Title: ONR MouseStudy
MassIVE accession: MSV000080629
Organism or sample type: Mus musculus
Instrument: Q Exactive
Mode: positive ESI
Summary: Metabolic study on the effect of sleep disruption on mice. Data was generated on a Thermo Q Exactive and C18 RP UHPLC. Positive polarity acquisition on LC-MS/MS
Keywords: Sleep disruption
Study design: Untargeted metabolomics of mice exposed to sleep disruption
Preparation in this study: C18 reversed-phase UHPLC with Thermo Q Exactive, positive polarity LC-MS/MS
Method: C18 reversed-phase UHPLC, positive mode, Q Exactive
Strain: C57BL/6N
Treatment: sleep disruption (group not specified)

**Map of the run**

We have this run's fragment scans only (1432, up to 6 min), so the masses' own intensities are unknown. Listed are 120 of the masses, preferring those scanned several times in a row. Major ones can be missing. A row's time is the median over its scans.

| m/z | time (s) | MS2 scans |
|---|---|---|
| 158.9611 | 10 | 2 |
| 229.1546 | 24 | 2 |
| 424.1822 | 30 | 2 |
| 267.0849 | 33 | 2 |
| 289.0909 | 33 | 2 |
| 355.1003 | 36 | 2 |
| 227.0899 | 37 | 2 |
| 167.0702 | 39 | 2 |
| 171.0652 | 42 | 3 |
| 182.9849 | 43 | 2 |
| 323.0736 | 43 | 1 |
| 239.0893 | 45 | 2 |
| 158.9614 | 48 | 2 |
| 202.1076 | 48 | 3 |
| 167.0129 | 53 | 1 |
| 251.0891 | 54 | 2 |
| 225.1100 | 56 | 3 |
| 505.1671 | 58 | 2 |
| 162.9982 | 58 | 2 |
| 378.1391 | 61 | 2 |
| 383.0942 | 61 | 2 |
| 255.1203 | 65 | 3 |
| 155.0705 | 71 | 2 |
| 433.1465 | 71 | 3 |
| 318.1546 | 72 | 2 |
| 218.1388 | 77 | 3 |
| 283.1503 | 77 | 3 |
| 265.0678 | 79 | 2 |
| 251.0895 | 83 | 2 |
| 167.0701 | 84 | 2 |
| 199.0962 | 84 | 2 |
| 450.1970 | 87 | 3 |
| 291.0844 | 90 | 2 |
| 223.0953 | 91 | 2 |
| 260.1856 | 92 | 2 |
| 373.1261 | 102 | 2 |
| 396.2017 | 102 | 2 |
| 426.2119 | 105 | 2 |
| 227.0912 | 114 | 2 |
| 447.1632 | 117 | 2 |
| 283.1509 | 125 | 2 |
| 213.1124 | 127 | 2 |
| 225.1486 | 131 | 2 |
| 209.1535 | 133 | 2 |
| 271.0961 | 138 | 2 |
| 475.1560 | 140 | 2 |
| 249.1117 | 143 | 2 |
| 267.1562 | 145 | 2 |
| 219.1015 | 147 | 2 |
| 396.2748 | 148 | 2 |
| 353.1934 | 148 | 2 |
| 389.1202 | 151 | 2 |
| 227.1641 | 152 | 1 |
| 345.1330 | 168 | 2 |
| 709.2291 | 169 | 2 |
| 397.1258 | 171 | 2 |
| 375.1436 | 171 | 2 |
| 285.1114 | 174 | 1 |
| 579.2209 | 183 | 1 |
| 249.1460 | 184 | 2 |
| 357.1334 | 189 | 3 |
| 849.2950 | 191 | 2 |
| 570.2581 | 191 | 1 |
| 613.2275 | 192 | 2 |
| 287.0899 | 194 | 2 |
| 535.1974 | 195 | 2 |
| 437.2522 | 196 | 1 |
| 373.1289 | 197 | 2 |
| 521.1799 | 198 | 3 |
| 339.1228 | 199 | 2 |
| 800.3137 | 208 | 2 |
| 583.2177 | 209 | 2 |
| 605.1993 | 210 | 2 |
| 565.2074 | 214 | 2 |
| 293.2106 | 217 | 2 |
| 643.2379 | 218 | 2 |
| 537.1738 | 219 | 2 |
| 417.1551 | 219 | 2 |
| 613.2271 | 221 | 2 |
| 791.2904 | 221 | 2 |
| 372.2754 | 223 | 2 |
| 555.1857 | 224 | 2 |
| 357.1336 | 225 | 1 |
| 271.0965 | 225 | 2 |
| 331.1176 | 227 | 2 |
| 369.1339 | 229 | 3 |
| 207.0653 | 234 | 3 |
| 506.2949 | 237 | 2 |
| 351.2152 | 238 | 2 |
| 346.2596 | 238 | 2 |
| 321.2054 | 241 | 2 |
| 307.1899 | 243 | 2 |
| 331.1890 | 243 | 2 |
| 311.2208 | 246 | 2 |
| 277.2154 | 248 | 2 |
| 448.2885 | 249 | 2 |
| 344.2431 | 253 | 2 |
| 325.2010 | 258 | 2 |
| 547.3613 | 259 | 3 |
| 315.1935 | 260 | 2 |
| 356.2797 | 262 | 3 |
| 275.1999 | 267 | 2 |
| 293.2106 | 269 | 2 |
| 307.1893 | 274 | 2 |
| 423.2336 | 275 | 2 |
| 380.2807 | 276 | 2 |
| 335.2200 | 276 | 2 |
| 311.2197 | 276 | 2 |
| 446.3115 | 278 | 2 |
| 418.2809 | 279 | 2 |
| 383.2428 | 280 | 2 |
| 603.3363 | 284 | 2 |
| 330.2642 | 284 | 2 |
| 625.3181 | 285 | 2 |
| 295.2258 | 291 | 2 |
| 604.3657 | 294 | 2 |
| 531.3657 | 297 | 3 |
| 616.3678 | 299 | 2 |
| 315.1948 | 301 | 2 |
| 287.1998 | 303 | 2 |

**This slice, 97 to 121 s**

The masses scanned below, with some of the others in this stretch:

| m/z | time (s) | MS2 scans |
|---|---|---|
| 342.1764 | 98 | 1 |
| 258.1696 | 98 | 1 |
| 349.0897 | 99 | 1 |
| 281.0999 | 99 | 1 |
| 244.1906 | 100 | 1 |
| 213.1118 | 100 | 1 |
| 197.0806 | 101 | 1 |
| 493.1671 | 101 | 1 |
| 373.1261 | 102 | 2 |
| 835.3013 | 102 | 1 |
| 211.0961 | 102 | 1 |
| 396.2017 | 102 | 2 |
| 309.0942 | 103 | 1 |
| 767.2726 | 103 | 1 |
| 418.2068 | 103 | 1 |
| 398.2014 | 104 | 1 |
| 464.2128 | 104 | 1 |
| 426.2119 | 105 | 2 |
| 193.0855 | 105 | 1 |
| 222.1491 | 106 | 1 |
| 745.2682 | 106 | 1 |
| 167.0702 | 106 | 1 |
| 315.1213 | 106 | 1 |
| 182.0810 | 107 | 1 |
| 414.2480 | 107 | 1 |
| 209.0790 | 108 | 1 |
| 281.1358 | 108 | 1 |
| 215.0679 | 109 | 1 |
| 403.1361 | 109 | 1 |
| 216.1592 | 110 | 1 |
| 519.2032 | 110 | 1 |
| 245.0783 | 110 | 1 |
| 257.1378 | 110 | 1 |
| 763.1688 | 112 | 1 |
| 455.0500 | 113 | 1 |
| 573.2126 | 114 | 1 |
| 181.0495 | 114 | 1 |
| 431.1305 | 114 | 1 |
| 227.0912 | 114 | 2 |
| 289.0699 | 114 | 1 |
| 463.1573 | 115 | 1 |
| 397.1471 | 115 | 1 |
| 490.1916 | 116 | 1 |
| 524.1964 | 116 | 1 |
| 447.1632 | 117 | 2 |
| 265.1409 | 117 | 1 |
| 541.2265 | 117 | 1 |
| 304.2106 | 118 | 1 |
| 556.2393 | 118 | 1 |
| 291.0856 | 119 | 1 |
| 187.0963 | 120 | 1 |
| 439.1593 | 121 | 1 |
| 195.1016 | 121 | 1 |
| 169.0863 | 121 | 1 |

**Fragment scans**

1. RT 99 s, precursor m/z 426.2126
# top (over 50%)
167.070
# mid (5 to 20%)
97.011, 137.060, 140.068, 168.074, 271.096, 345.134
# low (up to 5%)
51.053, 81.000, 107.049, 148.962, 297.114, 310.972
C21H32NO8+; most likely C21H28O8 as [M+NH4]+. No structure assigned.
Structure candidates for C21H28O8 [M+NH4]+, most likely first: 0.15 CCOC(c1cc(OC)c(O)c(OC)c1)C(CO)c1cc(OC)c(O)c(OC)c1 | 0.85 something else
Assigned peaks: m/z 137.060 C8H9O2+ | m/z 167.070 C9H11O3+ | m/z 297.114 C18H17O4+ | m/z 345.134 C19H21O6+

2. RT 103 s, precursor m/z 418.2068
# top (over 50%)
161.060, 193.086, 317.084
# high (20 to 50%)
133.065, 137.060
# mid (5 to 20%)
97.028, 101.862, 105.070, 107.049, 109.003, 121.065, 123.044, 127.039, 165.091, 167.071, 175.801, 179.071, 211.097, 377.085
C19H32NO9+; most likely C19H28O9 as [M+NH4]+. No structure assigned. Class: Organooxygen compounds.
Structure candidates for C19H28O9 [M+NH4]+, most likely first: 0.21 CCOCC=Cc1cc(OC)c(OC2OC(CO)C(O)C(O)C2O)c(OC)c1 | 0.16 CCOC1C(O)C(CO)OC(Oc2c(OC)cc(C=CCO)cc2OC)C1O | 0.63 something else
Assigned peaks: m/z 97.028 C5H5O2+ | m/z 105.070 C8H9+ | m/z 107.049 C7H7O+ | m/z 121.065 C8H9O+ | m/z 123.044 C7H7O2+ | m/z 127.039 C6H7O3+ | m/z 133.065 C9H9O+ | m/z 137.060 C8H9O2+ | m/z 161.060 C10H9O2+ | m/z 165.091 C10H13O2+ | m/z 167.071 C9H11O3+ | m/z 179.071 C10H11O3+ | m/z 193.086 C11H13O3+ | m/z 211.097 C11H15O4+

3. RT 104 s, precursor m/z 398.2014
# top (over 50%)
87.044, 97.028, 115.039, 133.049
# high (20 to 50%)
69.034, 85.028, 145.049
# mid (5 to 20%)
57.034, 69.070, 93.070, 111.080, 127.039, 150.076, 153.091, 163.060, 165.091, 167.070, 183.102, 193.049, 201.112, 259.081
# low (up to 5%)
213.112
Tentatively 3-Methyl-3-butenyl apiosyl-(1->6)-glucoside, C=C(C)CCOC1OC(COC2OCC(O)(CO)C2O)C(O)C(O)C1O or a related isomer (C16H28O10, [M+NH4]+).
Structure candidates for C16H28O10 [M+NH4]+, most likely first: 0.10 3-Methyl-3-butenyl apiosyl-(1->6)-glucoside, C=C(C)CCOC1OC(COC2OCC(O)(CO)C2O)C(O)C(O)C1O | 0.90 something else
Assigned peaks: m/z 57.034 C3H5O+ | m/z 69.034 C4H5O+ | m/z 69.070 C5H9+ | m/z 85.028 C4H5O2+ | m/z 87.044 C4H7O2+ | m/z 93.070 C7H9+ | m/z 97.028 C5H5O2+ | m/z 111.080 C7H11O+ | m/z 115.039 C5H7O3+ | m/z 127.039 C6H7O3+ | m/z 133.049 C5H9O4+ | m/z 145.049 C6H9O4+ | m/z 150.076 C5H12NO4+ | m/z 153.091 C9H13O2+ | m/z 163.060 C6H11O5+ | m/z 165.091 C10H13O2+ | m/z 167.070 C9H11O3+ | m/z 183.102 C10H15O3+ | m/z 193.049 C10H9O4+ | m/z 201.112 C10H17O4+ | m/z 213.112 C11H17O4+

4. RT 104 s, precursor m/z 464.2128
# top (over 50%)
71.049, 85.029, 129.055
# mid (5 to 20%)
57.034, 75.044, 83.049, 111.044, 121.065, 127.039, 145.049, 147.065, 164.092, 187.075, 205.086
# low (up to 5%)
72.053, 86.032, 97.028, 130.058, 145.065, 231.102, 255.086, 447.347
C20H34NO11+; most likely C20H30O11 as [M+NH4]+. No structure assigned. Class: Organooxygen compounds.
Structure candidates for C20H30O11 [M+NH4]+, most likely first: 0.08 crosatoside B, CC1OC(OC2C(OCCc3ccc(O)cc3)OC(CO)C(O)C2O)C(O)C(O)C1O | 0.07 CC1OC(OCC2OC(Oc3ccc(CCO)cc3)C(O)C(O)C2O)C(O)C(O)C1O | 0.05 CC1OC(OCC2OC(OCCc3ccc(O)cc3)C(O)C(O)C2O)C(O)C(O)C1O | 0.80 something else
Assigned peaks: m/z 57.034 C3H5O+ | m/z 71.049 C4H7O+ | m/z 75.044 C3H7O2+ | m/z 83.049 C5H7O+ | m/z 85.029 C4H5O2+ | m/z 111.044 C6H7O2+ | m/z 121.065 C8H9O+ | m/z 127.039 C6H7O3+ | m/z 129.055 C6H9O3+ | m/z 145.049 C6H9O4+ | m/z 147.065 C6H11O4+ | m/z 164.092 C6H14NO4+ | m/z 187.075 C12H11O2+ | m/z 205.086 C12H13O3+

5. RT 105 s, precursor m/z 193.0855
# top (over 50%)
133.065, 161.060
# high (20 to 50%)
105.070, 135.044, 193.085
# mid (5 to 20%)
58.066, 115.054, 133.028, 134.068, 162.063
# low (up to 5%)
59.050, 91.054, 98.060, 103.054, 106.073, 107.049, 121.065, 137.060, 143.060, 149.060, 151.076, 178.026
Composition C11H13O3+; not identified further.
Assigned peaks: m/z 105.070 C8H9+ (loss of C3H4O3) | m/z 115.054 C9H7+ (loss of C2H6O3) | m/z 133.028 C8H5O2+ (loss of C3H8O) | m/z 133.065 C9H9O+ (loss of C2H4O2) | m/z 135.044 C8H7O2+ (loss of C3H6O) | m/z 161.060 C10H9O2+ (loss of CH4O) | m/z 193.085 C11H13O3+ precursor

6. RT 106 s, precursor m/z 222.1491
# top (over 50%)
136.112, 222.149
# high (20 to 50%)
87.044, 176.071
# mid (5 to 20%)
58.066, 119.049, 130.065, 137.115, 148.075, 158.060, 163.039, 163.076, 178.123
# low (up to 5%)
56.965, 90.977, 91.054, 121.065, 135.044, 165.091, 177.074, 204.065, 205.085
Tentative composition C13H20NO2+.
Assigned peaks: m/z 58.066 C3H8N+ | m/z 87.044 C4H7O2+ | m/z 91.054 C7H7+ | m/z 119.049 C8H7O+ | m/z 135.044 C8H7O2+ (loss of C5H13N) | m/z 136.112 C9H14N+ (loss of C4H6O2) | m/z 148.075 C9H10NO+ (loss of C4H10O) | m/z 163.076 C10H11O2+ (loss of C3H9N) | m/z 178.123 C11H16NO+ (loss of C2H4O) | m/z 222.149 C13H20NO2+ precursor

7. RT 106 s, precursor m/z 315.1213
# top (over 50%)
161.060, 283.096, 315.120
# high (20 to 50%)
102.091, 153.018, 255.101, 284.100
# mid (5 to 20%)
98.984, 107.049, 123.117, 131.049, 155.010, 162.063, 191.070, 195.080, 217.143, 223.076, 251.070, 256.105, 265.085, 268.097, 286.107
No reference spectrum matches. No formula scored well. Neutral losses: CH4O to 283.096, C2H4O2 to 255.101. By mass alone: 123.117 C9H15+, 107.049 C7H7O+, 102.091 C5H12NO+.

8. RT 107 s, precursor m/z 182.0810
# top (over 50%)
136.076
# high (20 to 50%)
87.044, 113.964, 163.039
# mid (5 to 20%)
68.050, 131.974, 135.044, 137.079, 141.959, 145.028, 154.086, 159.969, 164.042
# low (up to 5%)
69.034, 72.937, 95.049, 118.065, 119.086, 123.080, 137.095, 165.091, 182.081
Composition C9H12NO3+; not identified further.
Assigned peaks: m/z 68.050 C4H6N+ | m/z 87.044 C4H7O2+ (loss of C5H5NO) | m/z 118.065 C8H8N+ (loss of CH2O2 + H2O) | m/z 123.080 C8H11O+ (loss of CHNO2) | m/z 135.044 C8H7O2+ (loss of CH5NO) | m/z 136.076 C8H10NO+ (loss of CH2O2) | m/z 154.086 C8H12NO2+ (loss of CO) | m/z 182.081 C9H12NO3+ precursor

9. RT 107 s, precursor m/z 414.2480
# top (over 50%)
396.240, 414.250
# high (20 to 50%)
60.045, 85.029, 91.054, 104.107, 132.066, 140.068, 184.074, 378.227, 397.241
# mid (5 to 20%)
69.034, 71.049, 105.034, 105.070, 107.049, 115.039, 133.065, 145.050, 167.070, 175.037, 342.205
Best formula C21H35NO7 as [M+H]+; not identified further.
Assigned peaks: m/z 60.045 C2H6NO+ | m/z 69.034 C4H5O+ | m/z 71.049 C4H7O+ | m/z 85.029 C4H5O2+ | m/z 91.054 C7H7+ | m/z 104.107 C5H14NO+ | m/z 105.034 C7H5O+ | m/z 105.070 C8H9+ | m/z 107.049 C7H7O+ | m/z 115.039 C5H7O3+ | m/z 132.066 C5H10NO3+ | m/z 133.065 C9H9O+ | m/z 145.050 C6H9O4+ | m/z 167.070 C9H11O3+ | m/z 342.205 C21H28NO3+ | m/z 378.227 C21H32NO5+ (loss of 2 H2O) | m/z 396.240 C21H34NO6+ (loss of H2O) | m/z 414.250 C21H36NO7+ precursor

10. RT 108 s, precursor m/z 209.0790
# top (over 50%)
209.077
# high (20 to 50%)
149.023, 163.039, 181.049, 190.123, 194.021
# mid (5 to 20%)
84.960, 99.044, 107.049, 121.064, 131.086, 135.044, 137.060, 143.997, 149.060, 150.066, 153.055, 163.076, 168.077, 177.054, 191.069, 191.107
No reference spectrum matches. No formula scored well. Neutral losses: H2O to 191.069. By mass alone: 153.055 C8H9O3+, 107.049 C7H7O+, 99.044 C5H7O2+.

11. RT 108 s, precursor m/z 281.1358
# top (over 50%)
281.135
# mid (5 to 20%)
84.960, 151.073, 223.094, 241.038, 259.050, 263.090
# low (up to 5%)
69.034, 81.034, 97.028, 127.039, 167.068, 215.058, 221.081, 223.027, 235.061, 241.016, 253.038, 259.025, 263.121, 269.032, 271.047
Tentative composition C13H22NaO5+. Another ion of the same compound would help confirm this.

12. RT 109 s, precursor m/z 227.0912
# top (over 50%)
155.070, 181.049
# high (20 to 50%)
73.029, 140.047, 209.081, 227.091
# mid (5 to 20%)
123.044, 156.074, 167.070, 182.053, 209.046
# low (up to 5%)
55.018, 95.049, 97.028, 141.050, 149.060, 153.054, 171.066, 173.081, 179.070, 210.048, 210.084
[M+H]+ of C11H14O5, probably COc1cc(C(=O)CCO)cc(OC)c1O. Class: Organooxygen compounds.
Structure candidates for C11H14O5 [M+H]+, most likely first: 0.73 COc1cc(C(=O)CCO)cc(OC)c1O | 0.27 something else
Assigned peaks: m/z 55.018 C3H3O+ | m/z 73.029 C3H5O2+ | m/z 123.044 C7H7O2+ | m/z 140.047 C7H8O3+• | m/z 155.070 C8H11O3+ (piece *c1cc(OC)c(O)c(OC)c1) | m/z 167.070 C9H11O3+ (loss of C2H4O2) | m/z 181.049 C9H9O4+ (loss of C2H6O) | m/z 209.081 C11H13O4+ (loss of H2O) | m/z 227.091 C11H15O5+ precursor

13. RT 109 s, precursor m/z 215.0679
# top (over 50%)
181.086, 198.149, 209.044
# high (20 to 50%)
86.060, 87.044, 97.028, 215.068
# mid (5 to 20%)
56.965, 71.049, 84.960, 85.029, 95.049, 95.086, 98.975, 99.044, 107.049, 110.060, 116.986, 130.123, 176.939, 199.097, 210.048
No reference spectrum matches. No formula scored well. By mass alone: 95.086 C7H11+, 87.044 C4H7O2+, 86.060 C4H8NO+, 85.029 C4H5O2+, 71.049 C4H7O+.

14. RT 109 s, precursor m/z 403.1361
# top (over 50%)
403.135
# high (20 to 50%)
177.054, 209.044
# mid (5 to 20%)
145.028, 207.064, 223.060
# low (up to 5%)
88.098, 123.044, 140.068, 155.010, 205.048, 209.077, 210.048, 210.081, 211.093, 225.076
Tentative composition C19H24NaO8+. A better scan would help confirm this.
Assigned peaks: m/z 123.044 C7H7O2+ | m/z 145.028 C9H5O2+ | m/z 177.054 C10H9O3+ | m/z 205.048 C9H10NaO4+ | m/z 209.044 C10H9O5+ | m/z 223.060 C11H11O5+ | m/z 225.076 C11H13O5+ | m/z 403.135 C19H24NaO8+ precursor

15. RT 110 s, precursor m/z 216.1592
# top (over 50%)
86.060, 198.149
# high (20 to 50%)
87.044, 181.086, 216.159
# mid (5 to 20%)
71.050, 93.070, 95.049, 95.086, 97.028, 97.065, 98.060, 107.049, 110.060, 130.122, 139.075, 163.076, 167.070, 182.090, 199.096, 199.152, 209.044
C11H22NO3+; most likely C11H21NO3 as [M+H]+. No structure assigned.
Assigned peaks: m/z 71.050 C4H7O+ | m/z 86.060 C4H8NO+ | m/z 87.044 C4H7O2+ | m/z 93.070 C7H9+ | m/z 95.049 C6H7O+ | m/z 95.086 C7H11+ | m/z 97.028 C5H5O2+ | m/z 97.065 C6H9O+ | m/z 98.060 C5H8NO+ | m/z 107.049 C7H7O+ | m/z 110.060 C6H8NO+ | m/z 130.122 C7H16NO+ (loss of C4H6O2) | m/z 139.075 C8H11O2+ | m/z 198.149 C11H20NO2+ (loss of H2O) | m/z 216.159 C11H22NO3+ precursor

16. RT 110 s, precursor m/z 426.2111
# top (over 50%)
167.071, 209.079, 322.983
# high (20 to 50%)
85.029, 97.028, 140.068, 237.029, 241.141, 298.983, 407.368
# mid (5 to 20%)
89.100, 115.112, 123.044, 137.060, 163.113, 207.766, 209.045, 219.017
Tentative composition C21H32NO8+. A better scan would help confirm this.

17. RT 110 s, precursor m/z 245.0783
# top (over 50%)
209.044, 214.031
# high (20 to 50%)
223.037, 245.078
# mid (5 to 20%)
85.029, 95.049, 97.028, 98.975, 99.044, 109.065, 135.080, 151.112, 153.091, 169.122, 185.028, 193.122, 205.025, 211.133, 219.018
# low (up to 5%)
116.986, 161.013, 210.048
Tentative composition C12H14NaO4+. A better scan would help confirm this. Some main peaks are unassigned, so the spectrum may be mixed.

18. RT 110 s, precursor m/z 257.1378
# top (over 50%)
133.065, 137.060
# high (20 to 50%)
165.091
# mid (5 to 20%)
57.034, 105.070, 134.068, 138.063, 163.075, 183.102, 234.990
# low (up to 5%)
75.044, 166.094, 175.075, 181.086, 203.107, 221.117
Tentatively 2-[4-(3-Hydroxypropyl)-2-methoxyphenoxy]-1,3-propanediol, COc1cc(CCCO)ccc1OC(CO)CO (C13H20O5, [M+H]+). Class: Phenol ethers.
Structure candidates for C13H20O5 [M+H]+, most likely first: 0.64 2-[4-(3-Hydroxypropyl)-2-methoxyphenoxy]-1,3-propanediol, COc1cc(CCCO)ccc1OC(CO)CO | 0.36 something else
Assigned peaks: m/z 57.034 C3H5O+ | m/z 75.044 C3H7O2+ | m/z 105.070 C8H9+ | m/z 133.065 C9H9O+ | m/z 137.060 C8H9O2+ | m/z 163.075 C10H11O2+ | m/z 165.091 C10H13O2+ (loss of C3H8O3) | m/z 175.075 C11H11O2+ | m/z 183.102 C10H15O3+ (loss of C3H6O2)

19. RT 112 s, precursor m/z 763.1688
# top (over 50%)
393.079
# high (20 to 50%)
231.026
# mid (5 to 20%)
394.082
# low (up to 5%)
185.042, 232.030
Composition C32H36NaO20+; not identified further.
Assigned peaks: m/z 231.026 C10H8NaO5+ | m/z 393.079 C16H18NaO10+

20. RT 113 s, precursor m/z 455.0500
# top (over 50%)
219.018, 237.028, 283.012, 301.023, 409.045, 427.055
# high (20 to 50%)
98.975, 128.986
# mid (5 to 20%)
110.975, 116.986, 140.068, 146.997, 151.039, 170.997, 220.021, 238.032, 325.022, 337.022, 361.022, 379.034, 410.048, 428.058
Reads as metal adduct ion.

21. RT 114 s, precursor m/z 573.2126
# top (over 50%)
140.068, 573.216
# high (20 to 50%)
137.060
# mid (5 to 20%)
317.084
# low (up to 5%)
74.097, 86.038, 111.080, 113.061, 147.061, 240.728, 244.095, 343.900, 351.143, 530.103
Tentative composition C24H38NaO14+. Another ion of the same compound would help confirm this.

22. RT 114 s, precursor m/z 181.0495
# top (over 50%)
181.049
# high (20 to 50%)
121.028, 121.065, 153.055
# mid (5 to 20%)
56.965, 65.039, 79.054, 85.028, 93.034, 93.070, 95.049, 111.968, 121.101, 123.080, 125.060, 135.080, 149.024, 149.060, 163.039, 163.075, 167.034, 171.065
Composition C9H9O4+; not identified further.
Assigned peaks: m/z 65.039 C5H5+ | m/z 79.054 C6H7+ | m/z 85.028 C4H5O2+ (loss of C5H4O2) | m/z 93.034 C6H5O+ (loss of C3H4O3) | m/z 93.070 C7H9+ (loss of C2O4) | m/z 95.049 C6H7O+ (loss of C3H2O3) | m/z 121.028 C7H5O2+ (loss of C2H4O2) | m/z 125.060 C7H9O2+ (loss of C2O2) | m/z 149.024 C8H5O3+ (loss of CH4O) | m/z 153.055 C8H9O3+ (loss of CO) | m/z 163.039 C9H7O3+ (loss of H2O) | m/z 167.034 C8H7O4+ (loss of CH2) | m/z 181.049 C9H9O4+ precursor

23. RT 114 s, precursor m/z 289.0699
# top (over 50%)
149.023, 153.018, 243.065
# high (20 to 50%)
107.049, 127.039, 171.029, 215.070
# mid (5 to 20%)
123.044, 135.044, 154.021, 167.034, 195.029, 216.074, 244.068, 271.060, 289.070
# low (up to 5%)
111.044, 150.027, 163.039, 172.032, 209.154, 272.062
Neutral formula C15H12O6 ([M+H]+); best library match Dihydrokaempferol, SMILES O=C1c2c(O)cc(O)cc2OC(c2ccc(O)cc2)C1O. (Phenylpropanoids and polyketides / Flavonoids).
Assigned peaks: m/z 107.049 C7H7O+ | m/z 111.044 C6H7O2+ | m/z 123.044 C7H7O2+ | m/z 127.039 C6H7O3+ | m/z 135.044 C8H7O2+ | m/z 149.023 C8H5O3+ | m/z 153.018 C7H5O4+ | m/z 163.039 C9H7O3+ | m/z 167.034 C8H7O4+ | m/z 195.029 C9H7O5+ (piece *C1Oc2cc(O)cc(O)c2C(=O)C1O) | m/z 215.070 C13H11O3+ (loss of C2H2O3) | m/z 243.065 C14H11O4+ (loss of CH2O2) | m/z 271.060 C15H11O5+ (loss of H2O) | m/z 289.070 C15H13O6+ precursor

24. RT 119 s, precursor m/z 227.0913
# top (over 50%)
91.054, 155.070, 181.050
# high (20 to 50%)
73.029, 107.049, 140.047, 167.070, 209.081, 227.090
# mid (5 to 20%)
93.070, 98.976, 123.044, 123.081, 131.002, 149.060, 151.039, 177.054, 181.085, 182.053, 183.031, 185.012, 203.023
C11H15O5+; most likely C11H14O5 as [M+H]+. No structure assigned. Class: Organooxygen compounds.
Structure candidates for C11H14O5 [M+H]+, most likely first: 0.06 COc1cc(C(=O)CCO)cc(OC)c1O | 0.05 3-hydroxy-1-(2-hydroxy-4,5-dimethoxyphenyl)propan-1-one, COc1cc(O)c(C(=O)CCO)cc1OC | 0.89 something else
Assigned peaks: m/z 73.029 C3H5O2+ | m/z 91.054 C7H7+ | m/z 93.070 C7H9+ | m/z 107.049 C7H7O+ | m/z 123.044 C7H7O2+ | m/z 123.081 C8H11O+ | m/z 140.047 C7H8O3+• | m/z 149.060 C9H9O2+ (loss of C2H6O3) | m/z 151.039 C8H7O3+ (loss of C3H8O2) | m/z 155.070 C8H11O3+ (loss of C3H4O2) | m/z 167.070 C9H11O3+ (loss of C2H4O2) | m/z 177.054 C10H9O3+ | m/z 181.050 C9H9O4+ (loss of C2H6O) | m/z 209.081 C11H13O4+ (loss of H2O) | m/z 227.090 C11H15O5+ precursor

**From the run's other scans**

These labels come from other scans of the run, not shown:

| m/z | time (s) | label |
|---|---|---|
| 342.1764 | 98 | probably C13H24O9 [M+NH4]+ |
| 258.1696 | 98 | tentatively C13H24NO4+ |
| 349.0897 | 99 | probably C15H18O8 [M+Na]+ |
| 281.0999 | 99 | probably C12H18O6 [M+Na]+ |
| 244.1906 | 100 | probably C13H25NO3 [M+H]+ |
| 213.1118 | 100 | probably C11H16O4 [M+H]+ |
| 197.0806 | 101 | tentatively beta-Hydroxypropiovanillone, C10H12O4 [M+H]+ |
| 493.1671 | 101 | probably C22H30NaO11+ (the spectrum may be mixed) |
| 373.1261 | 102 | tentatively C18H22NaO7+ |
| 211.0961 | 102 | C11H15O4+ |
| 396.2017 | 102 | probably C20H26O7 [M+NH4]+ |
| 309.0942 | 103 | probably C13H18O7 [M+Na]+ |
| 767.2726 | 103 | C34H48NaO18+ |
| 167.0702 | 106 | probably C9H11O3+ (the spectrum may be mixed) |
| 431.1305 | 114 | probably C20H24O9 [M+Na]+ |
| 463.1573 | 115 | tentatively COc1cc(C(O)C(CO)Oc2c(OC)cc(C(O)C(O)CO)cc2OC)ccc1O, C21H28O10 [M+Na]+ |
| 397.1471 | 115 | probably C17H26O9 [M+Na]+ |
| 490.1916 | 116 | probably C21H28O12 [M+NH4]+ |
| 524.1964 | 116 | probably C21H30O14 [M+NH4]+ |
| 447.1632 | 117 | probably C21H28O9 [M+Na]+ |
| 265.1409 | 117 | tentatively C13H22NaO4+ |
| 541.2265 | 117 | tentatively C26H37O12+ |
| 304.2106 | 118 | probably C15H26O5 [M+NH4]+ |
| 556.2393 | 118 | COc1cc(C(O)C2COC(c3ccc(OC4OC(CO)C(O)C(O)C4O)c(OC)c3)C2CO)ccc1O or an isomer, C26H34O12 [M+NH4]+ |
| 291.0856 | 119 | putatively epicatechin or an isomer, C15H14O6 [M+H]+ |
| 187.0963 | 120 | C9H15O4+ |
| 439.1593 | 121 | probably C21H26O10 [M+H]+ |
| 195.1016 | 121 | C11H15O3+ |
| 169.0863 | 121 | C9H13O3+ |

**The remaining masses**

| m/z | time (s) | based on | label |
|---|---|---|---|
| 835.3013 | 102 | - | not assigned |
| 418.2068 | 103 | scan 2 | probably C19H28O9 [M+NH4]+ |
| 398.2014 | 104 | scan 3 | tentatively 3-Methyl-3-butenyl apiosyl-(1->6)-glucoside or an isomer, C16H28O10 [M+NH4]+ |
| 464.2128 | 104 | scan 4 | probably C20H30O11 [M+NH4]+ |
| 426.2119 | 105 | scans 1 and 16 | probably C21H28O8 [M+NH4]+ |
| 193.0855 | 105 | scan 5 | C11H13O3+ |
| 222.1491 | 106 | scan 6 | tentatively C13H20NO2+ |
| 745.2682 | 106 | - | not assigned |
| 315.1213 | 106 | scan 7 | not assigned |
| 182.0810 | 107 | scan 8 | C9H12NO3+ |
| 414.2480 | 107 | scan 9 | probably C21H35NO7 [M+H]+ |
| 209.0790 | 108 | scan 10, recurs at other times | not assigned (perhaps background, or a peak's tail) |
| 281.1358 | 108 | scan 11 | tentatively C13H22NaO5+ |
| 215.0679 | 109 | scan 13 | not assigned |
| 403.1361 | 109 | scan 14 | tentatively C19H24NaO8+ |
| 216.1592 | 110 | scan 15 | probably C11H21NO3 [M+H]+ |
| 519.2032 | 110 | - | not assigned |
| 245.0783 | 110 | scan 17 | tentatively C12H14NaO4+ (the spectrum may be mixed) |
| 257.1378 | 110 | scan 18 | tentatively 2-[4-(3-Hydroxypropyl)-2-methoxyphenoxy]-1,3-propanediol, C13H20O5 [M+H]+ |
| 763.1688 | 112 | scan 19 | C32H36NaO20+ |
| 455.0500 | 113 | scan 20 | probably a metal adduct ion |
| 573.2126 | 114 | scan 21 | tentatively C24H38NaO14+ |
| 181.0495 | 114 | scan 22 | C9H9O4+ |
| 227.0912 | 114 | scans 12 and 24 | likely COc1cc(C(=O)CCO)cc(OC)c1O, C11H14O5 [M+H]+ |
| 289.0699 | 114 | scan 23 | putatively Dihydrokaempferol, C15H12O6 [M+H]+ |